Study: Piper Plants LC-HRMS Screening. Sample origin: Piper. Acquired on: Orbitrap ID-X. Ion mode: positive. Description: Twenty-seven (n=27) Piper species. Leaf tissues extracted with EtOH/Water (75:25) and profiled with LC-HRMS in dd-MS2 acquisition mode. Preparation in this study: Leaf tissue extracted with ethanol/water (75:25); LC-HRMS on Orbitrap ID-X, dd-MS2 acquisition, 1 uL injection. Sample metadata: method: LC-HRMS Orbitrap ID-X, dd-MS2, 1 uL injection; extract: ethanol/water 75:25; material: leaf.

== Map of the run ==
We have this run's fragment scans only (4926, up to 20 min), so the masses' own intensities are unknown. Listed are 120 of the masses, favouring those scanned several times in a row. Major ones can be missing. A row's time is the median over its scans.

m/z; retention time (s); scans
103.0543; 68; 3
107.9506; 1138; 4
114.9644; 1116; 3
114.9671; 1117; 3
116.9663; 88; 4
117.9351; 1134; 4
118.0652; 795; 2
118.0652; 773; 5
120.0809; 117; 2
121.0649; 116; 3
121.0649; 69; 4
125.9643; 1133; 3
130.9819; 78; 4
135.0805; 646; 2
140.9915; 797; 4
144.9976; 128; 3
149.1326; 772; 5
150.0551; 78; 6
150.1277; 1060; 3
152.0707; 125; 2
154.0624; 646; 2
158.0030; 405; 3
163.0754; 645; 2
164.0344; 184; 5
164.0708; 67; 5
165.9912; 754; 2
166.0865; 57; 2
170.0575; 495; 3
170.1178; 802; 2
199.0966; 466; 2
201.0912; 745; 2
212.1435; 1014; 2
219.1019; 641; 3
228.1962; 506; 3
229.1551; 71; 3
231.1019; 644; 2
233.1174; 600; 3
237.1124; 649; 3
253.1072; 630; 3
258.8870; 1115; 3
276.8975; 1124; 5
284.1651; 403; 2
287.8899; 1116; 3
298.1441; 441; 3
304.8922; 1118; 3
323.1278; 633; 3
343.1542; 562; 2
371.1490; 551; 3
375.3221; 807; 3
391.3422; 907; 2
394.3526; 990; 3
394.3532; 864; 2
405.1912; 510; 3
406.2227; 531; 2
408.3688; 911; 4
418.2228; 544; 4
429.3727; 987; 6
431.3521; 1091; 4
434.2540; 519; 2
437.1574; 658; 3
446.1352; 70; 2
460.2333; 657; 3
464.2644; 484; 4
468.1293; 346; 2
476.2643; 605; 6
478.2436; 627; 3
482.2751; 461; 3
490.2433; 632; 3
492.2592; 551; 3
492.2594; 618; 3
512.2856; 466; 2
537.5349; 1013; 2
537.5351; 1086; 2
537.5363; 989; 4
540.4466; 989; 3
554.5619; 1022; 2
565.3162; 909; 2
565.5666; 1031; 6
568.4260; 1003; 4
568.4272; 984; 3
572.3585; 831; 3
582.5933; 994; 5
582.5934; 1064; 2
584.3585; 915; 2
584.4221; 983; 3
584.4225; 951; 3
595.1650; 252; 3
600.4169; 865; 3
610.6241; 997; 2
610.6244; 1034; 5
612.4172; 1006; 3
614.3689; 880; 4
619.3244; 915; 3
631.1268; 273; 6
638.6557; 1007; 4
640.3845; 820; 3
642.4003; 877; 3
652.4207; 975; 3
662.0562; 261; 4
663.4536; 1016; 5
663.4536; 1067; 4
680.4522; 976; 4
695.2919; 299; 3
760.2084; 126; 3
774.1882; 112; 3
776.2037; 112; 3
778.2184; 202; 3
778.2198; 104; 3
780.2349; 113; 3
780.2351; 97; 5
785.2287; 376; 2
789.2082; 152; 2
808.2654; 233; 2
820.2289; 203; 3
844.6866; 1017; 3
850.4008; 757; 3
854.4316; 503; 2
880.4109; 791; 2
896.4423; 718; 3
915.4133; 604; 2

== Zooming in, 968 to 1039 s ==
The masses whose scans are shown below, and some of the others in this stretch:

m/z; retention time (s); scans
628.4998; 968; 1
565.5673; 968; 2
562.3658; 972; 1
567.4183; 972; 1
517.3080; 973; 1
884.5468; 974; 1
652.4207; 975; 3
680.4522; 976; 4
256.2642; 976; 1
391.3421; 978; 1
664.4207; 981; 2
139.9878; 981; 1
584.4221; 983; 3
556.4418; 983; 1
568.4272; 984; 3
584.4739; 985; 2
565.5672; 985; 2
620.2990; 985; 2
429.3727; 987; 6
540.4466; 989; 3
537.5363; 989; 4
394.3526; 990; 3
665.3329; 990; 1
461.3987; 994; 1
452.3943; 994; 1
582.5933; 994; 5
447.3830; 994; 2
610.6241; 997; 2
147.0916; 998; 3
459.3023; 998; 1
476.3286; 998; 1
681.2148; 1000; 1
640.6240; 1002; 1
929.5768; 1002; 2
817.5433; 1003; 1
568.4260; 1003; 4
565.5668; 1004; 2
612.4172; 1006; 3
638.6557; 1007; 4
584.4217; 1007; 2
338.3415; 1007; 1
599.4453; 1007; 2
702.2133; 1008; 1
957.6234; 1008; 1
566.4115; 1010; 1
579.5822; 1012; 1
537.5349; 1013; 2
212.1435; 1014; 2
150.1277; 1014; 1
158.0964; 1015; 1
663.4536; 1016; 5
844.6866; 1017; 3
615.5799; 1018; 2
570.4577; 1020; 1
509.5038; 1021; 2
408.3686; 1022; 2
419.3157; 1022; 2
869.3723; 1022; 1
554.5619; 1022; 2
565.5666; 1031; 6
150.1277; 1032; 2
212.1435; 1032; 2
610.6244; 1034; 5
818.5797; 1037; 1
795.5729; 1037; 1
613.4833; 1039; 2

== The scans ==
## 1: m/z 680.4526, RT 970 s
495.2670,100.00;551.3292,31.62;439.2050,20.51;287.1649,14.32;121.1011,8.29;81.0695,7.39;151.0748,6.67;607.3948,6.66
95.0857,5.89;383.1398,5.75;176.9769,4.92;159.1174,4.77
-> Fragments with one fitting formula: 121.1011 C9H13+, 95.0857 C7H11+, 81.0695 C6H9+.

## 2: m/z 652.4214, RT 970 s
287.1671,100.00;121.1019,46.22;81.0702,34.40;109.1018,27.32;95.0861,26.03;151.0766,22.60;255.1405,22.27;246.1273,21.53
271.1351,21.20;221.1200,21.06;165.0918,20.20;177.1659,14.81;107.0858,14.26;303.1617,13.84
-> Best ion formula, uncertain: C39H58NO7+.
Peak assignments:
- m/z 81.0702 C6H9+
- m/z 95.0861 C7H11+
- m/z 107.0858 C8H11+
- m/z 109.1018 C8H13+
- m/z 121.1019 C9H13+
- m/z 165.0918 C10H13O2+
- m/z 221.1200 C16H15N+•
- m/z 246.1273 C18H16N+
- m/z 271.1351 C20H17N+•
- m/z 287.1671 C21H21N+•
- m/z 303.1617 C21H21NO+•

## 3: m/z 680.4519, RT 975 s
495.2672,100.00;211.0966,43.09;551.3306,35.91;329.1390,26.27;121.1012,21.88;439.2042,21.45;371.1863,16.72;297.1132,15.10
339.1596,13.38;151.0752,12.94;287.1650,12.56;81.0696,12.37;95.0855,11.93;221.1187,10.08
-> Fragments with one fitting formula: 151.0752 C9H11O2+, 121.1012 C9H13+, 95.0855 C7H11+, 81.0696 C6H9+.

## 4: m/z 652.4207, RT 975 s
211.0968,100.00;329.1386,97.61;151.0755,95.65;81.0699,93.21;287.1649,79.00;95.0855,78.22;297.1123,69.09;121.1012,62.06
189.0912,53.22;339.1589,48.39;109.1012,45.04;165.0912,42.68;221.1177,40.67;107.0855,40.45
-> Best ion formula, uncertain: C39H58NO7+. A better scan would help confirm this.
Peak assignments:
- m/z 81.0699 C6H9+
- m/z 95.0855 C7H11+
- m/z 107.0855 C8H11+
- m/z 109.1012 C8H13+
- m/z 121.1012 C9H13+
- m/z 151.0755 C9H11O2+
- m/z 165.0912 C10H13O2+
- m/z 189.0912 C12H13O2+
- m/z 211.0968 C11H15O4+
- m/z 221.1177 C13H17O3+
- m/z 287.1649 C18H23O3+
- m/z 297.1123 C18H17O4+
- m/z 329.1386 C19H21O5+
- m/z 339.1589 C21H23O4+

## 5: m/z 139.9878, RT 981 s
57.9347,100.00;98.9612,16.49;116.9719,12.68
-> Likely inorganic or metal-containing ion.

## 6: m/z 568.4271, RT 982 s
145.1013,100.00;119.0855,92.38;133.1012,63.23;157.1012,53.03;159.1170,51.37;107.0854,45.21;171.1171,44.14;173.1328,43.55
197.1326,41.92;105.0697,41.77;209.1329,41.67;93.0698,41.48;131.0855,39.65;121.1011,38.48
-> Tentative formulas, best first: C38H54N3O+, score 0.12. Fragments with one fitting formula: 173.1328 C13H17+, 171.1171 C13H15+, 159.1170 C12H15+, 157.1012 C12H13+, 145.1013 C11H13+, 133.1012 C10H13+, 131.0855 C10H11+, 121.1011 C9H13+, 119.0855 C9H11+, 107.0854 C8H11+, 105.0697 C8H9+, 93.0698 C7H9+.

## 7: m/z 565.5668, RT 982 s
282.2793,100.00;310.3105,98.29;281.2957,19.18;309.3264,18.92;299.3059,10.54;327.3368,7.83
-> Likely N-[2-(hexadecanoylamino)ethyl]octadecanamide, CCCCCCCCCCCCCCCCCC(=O)NCCNC(=O)CCCCCCCCCCCCCCC or a close isomer (C36H72N2O2, [M+H]+).
Peak assignments:
- m/z 281.2957 C18H37N2+
- m/z 282.2793 C18H36NO+
- m/z 299.3059 C18H39N2O+
- m/z 309.3264 C20H41N2+
- m/z 310.3105 C20H40NO+
- m/z 327.3368 C20H43N2O+

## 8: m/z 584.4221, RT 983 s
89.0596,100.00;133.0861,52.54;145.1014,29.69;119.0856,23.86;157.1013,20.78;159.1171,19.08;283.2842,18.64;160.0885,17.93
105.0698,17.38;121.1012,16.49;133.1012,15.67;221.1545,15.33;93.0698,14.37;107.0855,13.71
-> Fragments with one fitting formula: 159.1171 C12H15+, 157.1013 C12H13+, 145.1014 C11H13+, 133.1012 C10H13+, 133.0861 C6H13O3+, 121.1012 C9H13+, 119.0856 C9H11+, 107.0855 C8H11+, 105.0698 C8H9+, 93.0698 C7H9+, 89.0596 C4H9O2+.

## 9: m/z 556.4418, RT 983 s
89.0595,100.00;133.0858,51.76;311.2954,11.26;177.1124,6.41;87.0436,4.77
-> Likely Octaethylene glycol monododecyl ether, CCCCCCCCCCCCOCCOCCOCCOCCOCCOCCOCCOCCO or a close isomer (C28H58O9, [M+NH4]+).
Peak assignments:
- m/z 87.0436 C4H7O2+
- m/z 89.0595 C4H9O2+
- m/z 133.0858 C6H13O3+
- m/z 177.1124 C8H17O4+

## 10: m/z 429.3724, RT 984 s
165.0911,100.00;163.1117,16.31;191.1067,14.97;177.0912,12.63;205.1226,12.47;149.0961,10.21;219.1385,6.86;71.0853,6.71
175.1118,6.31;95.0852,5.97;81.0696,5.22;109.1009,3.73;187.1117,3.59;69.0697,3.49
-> Likely formula C29H48O2 ([M+H]+, ion C29H49O2+).
Peak assignments:
- m/z 71.0853 C5H11+
- m/z 81.0696 C6H9+
- m/z 95.0852 C7H11+
- m/z 149.0961 C10H13O+
- m/z 163.1117 C11H15O+
- m/z 165.0911 C10H13O2+
- m/z 175.1118 C12H15O+
- m/z 177.0912 C11H13O2+
- m/z 191.1067 C12H15O2+
- m/z 205.1226 C13H17O2+
- m/z 219.1385 C14H19O2+

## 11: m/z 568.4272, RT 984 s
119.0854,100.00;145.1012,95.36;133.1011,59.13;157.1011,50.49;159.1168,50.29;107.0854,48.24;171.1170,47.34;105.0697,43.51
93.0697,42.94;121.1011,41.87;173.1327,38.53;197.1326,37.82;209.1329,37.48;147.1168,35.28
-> Tentative formulas, best first: C38H54N3O+, score 0.10. Fragments with one fitting formula: 173.1327 C13H17+, 171.1170 C13H15+, 159.1168 C12H15+, 157.1011 C12H13+, 147.1168 C11H15+, 145.1012 C11H13+, 133.1011 C10H13+, 121.1011 C9H13+, 119.0854 C9H11+, 107.0854 C8H11+, 105.0697 C8H9+, 93.0697 C7H9+.

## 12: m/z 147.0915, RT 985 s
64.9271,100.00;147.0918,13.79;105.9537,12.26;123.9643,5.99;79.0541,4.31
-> Best ion formula, uncertain: C9H11N2+. This spectrum alone may not be enough to confirm it. Some main peaks are unassigned, so the spectrum may be mixed.

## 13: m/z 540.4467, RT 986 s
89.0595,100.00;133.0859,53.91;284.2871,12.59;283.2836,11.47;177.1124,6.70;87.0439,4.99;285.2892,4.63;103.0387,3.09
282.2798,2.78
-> [M+NH4]+ of C28H58O8; a weak lead is CCCCCCCCCCCCCCOCCOCCOCCOCCOCCOCCOCCO or something close to it. A better scan would help confirm this.
Peak assignments:
- m/z 87.0439 C4H7O2+

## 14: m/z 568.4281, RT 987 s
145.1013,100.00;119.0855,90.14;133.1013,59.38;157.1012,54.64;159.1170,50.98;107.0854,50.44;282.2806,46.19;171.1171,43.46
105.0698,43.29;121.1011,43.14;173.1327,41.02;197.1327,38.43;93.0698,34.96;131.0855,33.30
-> Tentative formulas, best first: C36H59NO2P+, score 0.09. Fragments with one fitting formula: 173.1327 C13H17+, 171.1171 C13H15+, 159.1170 C12H15+, 157.1012 C12H13+, 145.1013 C11H13+, 133.1013 C10H13+, 131.0855 C10H11+, 121.1011 C9H13+, 119.0855 C9H11+, 107.0854 C8H11+, 105.0698 C8H9+, 93.0698 C7H9+.

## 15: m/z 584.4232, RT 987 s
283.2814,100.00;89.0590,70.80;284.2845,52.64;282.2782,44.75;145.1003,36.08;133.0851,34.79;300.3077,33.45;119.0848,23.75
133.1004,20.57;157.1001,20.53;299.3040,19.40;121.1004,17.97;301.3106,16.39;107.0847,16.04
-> Not annotated.

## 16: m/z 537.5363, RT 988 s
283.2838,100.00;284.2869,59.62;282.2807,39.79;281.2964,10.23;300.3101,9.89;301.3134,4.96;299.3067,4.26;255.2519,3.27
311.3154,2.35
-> Best ion formula, uncertain: C34H69N2O2+. Some main peaks are unassigned, so the spectrum may be mixed.

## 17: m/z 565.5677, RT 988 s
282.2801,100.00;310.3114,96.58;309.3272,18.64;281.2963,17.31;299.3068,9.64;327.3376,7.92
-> Composition C36H73N2O2+; not identified further.

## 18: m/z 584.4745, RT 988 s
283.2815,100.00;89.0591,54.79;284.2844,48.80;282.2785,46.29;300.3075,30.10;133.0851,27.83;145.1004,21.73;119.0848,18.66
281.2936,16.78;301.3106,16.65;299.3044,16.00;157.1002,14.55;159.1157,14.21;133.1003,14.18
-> Composition C30H66NO9+; not identified further. A better scan would help confirm this.
Peak assignments:
- m/z 89.0591 C4H9O2+
- m/z 119.0848 C9H11+
- m/z 133.0851 C6H13O3+
- m/z 133.1003 C10H13+
- m/z 145.1004 C11H13+
- m/z 157.1002 C12H13+
- m/z 282.2785 C18H36NO+
- m/z 301.3106 C19H41O2+

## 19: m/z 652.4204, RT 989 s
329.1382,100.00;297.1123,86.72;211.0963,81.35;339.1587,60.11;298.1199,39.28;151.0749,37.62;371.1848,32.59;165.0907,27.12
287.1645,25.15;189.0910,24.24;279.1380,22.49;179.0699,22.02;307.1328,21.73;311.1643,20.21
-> Tentative formulas, best first: C39H58NO7+, score 0.47.

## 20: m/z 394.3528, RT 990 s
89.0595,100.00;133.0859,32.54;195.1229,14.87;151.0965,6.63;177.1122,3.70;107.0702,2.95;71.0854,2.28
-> Likely formula C21H44O5 ([M+NH4]+, ion C21H48NO5+).
Ranked candidates for C21H44O5 [M+NH4]+:
- 2-[2-[2-(2-tridecoxyethoxy)ethoxy]ethoxy]ethanol, CCCCCCCCCCCCCOCCOCCOCCOCCO: 13%
- 2-[2-[2-(2-tridecan-7-yloxyethoxy)ethoxy]ethoxy]ethanol, CCCCCCC(CCCCCC)OCCOCCOCCOCCO: 6%
- CCCCCCCCCCCC(C)OCCOCCOCCOCCO (in silico): 4%
- none of these: 77%
Peak assignments:
- m/z 151.0965 C6H15O4+
- m/z 195.1229 C8H19O5+ loss of C13H29N

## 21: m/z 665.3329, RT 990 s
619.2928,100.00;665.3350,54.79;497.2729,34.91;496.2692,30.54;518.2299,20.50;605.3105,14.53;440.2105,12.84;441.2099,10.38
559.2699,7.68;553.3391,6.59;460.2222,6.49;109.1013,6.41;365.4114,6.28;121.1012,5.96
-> Neutral losses: C2H4O2 to 605.3105. Fragments with one fitting formula: 121.1012 C9H13+, 109.1013 C8H13+.

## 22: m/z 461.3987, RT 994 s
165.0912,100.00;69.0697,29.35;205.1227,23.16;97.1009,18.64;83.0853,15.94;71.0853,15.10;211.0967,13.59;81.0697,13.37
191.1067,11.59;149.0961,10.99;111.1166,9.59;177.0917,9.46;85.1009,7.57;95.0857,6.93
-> Likely formula C30H52O3 ([M+H]+, ion C30H53O3+).
Ranked candidates for C30H52O3 [M+H]+:
- Cc1c(C)c2c(c(C)c1OCO)CCC(C)(CCCC(C)CCCC(C)CCCC(C)C)O2: 8%
- Cc1c(C)c2c(c(C)c1O)CC(CO)C(C)(CCCC(C)CCCC(C)CCCC(C)C)O2: 5%
- COC1Cc2c(C)c(O)c(C)c(C)c2OC1(C)CCCC(C)CCCC(C)CCCC(C)C: 3%
- none of these: 84%
Peak assignments:
- m/z 69.0697 C5H9+
- m/z 71.0853 C5H11+
- m/z 81.0697 C6H9+
- m/z 83.0853 C6H11+
- m/z 85.1009 C6H13+
- m/z 95.0857 C7H11+
- m/z 97.1009 C7H13+
- m/z 111.1166 C8H15+
- m/z 149.0961 C10H13O+
- m/z 165.0912 C10H13O2+
- m/z 177.0917 C11H13O2+
- m/z 191.1067 C12H15O2+
- m/z 205.1227 C13H17O2+

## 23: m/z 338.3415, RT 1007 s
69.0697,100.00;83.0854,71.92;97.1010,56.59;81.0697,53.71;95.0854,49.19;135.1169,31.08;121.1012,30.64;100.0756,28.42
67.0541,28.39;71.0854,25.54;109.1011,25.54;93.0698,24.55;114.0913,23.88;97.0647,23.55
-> FA 22:1 amide, C22H43NO, [M+H]+ (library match).
Peak assignments:
- m/z 67.0541 C5H7+
- m/z 69.0697 C5H9+
- m/z 71.0854 C5H11+
- m/z 81.0697 C6H9+
- m/z 83.0854 C6H11+
- m/z 93.0698 C7H9+
- m/z 95.0854 C7H11+
- m/z 97.0647 C6H9O+
- m/z 97.1010 C7H13+
- m/z 100.0756 C5H10NO+
- m/z 109.1011 C8H13+
- m/z 114.0913 C6H12NO+
- m/z 121.1012 C9H13+
- m/z 135.1169 C10H15+

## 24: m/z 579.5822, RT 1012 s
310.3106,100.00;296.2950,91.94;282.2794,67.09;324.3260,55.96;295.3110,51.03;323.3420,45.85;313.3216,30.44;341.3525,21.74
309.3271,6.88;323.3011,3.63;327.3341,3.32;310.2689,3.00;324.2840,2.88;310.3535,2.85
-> Likely N-[2-(heptadecanoylamino)ethyl]octadecanamide, CCCCCCCCCCCCCCCCCC(=O)NCCNC(=O)CCCCCCCCCCCCCCCC or a close isomer (C37H74N2O2, [M+H]+). Likely class: Fatty Acyls.
Peak assignments:
- m/z 282.2794 C18H36NO+
- m/z 295.3110 C19H39N2+
- m/z 296.2950 C19H38NO+
- m/z 309.3271 C20H41N2+
- m/z 310.3106 C20H40NO+
- m/z 313.3216 C19H41N2O+
- m/z 323.3420 C21H43N2+
- m/z 324.3260 C21H42NO+
- m/z 341.3525 C21H45N2O+

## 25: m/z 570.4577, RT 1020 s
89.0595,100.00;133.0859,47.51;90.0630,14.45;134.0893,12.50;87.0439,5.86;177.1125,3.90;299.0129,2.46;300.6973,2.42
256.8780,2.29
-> Likely formula C29H60O9 ([M+NH4]+, ion C29H64NO9+). Likely class: Organooxygen compounds.
Ranked candidates for C29H60O9 [M+NH4]+:
- CCCCCCCCCCCC(C)OCCOCCOCCOCCOCCOCCOCCOCCO: 26%
- CCCCCCCCCCCCCOCCOCCOCCOCCOCCOCCOCCOCCO: 14%
- CCCCCCCCCCC(CC)OCCOCCOCCOCCOCCOCCOCCOCCO (in silico): 4%
- CCCCCCC(CCCCCC)OCCOCCOCCOCCOCCOCCOCCOCCO (in silico): 3%
- none of these: 53%
Peak assignments:
- m/z 87.0439 C4H7O2+
- m/z 89.0595 C4H9O2+
- m/z 133.0859 C6H13O3+

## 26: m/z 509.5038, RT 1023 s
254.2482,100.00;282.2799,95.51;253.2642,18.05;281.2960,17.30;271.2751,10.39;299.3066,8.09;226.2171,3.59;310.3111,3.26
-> Likely formula C32H64N2O2 ([M+H]+, ion C32H65N2O2+). Likely class: Fatty Acyls.
Ranked candidates for C32H64N2O2 [M+H]+:
- N-[2-(tetradecanoylamino)ethyl]hexadecanamide, CCCCCCCCCCCCCCCC(=O)NCCNC(=O)CCCCCCCCCCCCC: 50%
- none of these: 50%
Peak assignments:
- m/z 253.2642 C16H33N2+
- m/z 254.2482 C16H32NO+
- m/z 271.2751 C16H35N2O+
- m/z 282.2799 C18H36NO+

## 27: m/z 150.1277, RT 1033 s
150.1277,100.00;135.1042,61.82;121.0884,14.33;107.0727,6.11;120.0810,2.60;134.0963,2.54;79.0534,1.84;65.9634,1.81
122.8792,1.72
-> Composition C10H16N+; not identified further.
Peak assignments:
- m/z 120.0810 C8H10N+ loss of C2H6
- m/z 121.0884 C8H11N+•
- m/z 134.0963 C9H12N+ loss of CH4
- m/z 135.1042 C9H13N+•
- m/z 150.1277 C10H16N+ (precursor)

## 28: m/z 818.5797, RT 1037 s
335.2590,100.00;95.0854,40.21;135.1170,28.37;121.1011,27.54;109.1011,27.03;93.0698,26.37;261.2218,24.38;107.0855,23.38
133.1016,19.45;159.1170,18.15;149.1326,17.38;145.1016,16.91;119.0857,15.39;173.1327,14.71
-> Fragments with one fitting formula: 173.1327 C13H17+, 159.1170 C12H15+, 149.1326 C11H17+, 135.1170 C10H15+, 133.1016 C10H13+, 121.1011 C9H13+, 119.0857 C9H11+, 109.1011 C8H13+, 107.0855 C8H11+, 95.0854 C7H11+, 93.0698 C7H9+.

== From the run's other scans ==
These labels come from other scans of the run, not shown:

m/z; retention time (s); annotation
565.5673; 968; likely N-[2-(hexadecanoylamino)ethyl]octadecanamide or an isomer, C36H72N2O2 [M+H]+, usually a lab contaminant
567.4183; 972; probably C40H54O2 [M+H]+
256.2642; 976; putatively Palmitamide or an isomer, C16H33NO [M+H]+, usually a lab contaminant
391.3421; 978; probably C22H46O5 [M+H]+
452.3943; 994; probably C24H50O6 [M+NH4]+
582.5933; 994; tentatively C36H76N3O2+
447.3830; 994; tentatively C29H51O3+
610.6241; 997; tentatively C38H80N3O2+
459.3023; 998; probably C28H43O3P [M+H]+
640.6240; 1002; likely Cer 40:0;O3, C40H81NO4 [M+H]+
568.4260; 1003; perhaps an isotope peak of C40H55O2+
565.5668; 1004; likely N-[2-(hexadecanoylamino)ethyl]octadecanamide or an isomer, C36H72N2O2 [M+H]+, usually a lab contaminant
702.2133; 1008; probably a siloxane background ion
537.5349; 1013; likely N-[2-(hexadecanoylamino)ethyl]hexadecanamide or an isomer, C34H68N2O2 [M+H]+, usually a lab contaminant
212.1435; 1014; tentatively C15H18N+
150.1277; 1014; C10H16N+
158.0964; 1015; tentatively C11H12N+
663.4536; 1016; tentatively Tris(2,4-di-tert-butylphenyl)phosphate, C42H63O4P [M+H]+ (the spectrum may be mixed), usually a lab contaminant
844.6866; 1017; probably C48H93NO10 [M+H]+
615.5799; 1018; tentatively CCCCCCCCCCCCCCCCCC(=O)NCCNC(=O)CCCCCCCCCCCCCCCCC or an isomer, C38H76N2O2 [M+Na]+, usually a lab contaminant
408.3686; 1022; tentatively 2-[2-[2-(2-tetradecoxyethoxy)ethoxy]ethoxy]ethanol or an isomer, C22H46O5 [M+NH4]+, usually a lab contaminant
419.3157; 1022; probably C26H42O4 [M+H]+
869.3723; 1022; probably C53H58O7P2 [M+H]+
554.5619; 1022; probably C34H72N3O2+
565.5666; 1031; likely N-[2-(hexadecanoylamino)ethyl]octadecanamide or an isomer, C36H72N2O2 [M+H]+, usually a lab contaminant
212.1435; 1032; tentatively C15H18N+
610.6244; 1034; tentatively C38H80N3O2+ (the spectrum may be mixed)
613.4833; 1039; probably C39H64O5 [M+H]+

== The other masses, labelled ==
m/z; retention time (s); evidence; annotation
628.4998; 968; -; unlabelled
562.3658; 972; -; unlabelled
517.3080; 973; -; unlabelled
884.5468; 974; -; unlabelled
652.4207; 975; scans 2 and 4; tentatively C39H58NO7+
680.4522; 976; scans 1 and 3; unlabelled
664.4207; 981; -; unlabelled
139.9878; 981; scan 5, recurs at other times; probably an inorganic or metal-containing ion (perhaps background, or a peak's tail)
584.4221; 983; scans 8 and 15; unlabelled
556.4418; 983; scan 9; likely Octaethylene glycol monododecyl ether or an isomer, C28H58O9 [M+NH4]+, usually a lab contaminant
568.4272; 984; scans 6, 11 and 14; unlabelled
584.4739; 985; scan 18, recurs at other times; probably C30H66NO9+ (perhaps background, or a peak's tail)
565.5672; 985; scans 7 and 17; likely N-[2-(hexadecanoylamino)ethyl]octadecanamide or an isomer, C36H72N2O2 [M+H]+, usually a lab contaminant
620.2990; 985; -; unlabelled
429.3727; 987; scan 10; probably C29H48O2 [M+H]+
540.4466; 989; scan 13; tentatively CCCCCCCCCCCCCCOCCOCCOCCOCCOCCOCCOCCO or an isomer, C28H58O8 [M+NH4]+, usually a lab contaminant
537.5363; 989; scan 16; tentatively C34H69N2O2+ (the spectrum may be mixed)
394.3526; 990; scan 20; probably C21H44O5 [M+NH4]+
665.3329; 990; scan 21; unlabelled
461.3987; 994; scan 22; probably C30H52O3 [M+H]+
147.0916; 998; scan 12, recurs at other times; tentatively C9H11N2+ (the spectrum may be mixed) (perhaps background, or a peak's tail)
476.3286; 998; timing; probably [M+NH4]+ of the molecule that gives 459.3023 (C28H43O3P)
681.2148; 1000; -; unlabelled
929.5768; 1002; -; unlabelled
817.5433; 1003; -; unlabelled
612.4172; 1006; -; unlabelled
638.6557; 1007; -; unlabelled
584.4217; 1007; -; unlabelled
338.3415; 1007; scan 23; putatively FA 22:1 amide, C22H43NO [M+H]+, usually a lab contaminant
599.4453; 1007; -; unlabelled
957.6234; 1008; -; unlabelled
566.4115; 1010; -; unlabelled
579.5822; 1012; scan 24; likely N-[2-(heptadecanoylamino)ethyl]octadecanamide or an isomer, C37H74N2O2 [M+H]+, usually a lab contaminant
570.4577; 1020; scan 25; probably C29H60O9 [M+NH4]+
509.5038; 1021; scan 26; probably C32H64N2O2 [M+H]+
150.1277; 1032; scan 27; C10H16N+
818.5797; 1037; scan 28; unlabelled
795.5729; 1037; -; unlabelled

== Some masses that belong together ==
- At 998 s, 2 masses probably come from one molecule, C28H43O3P: 459.3023 [M+H]+ and 476.3286 [M+NH4]+.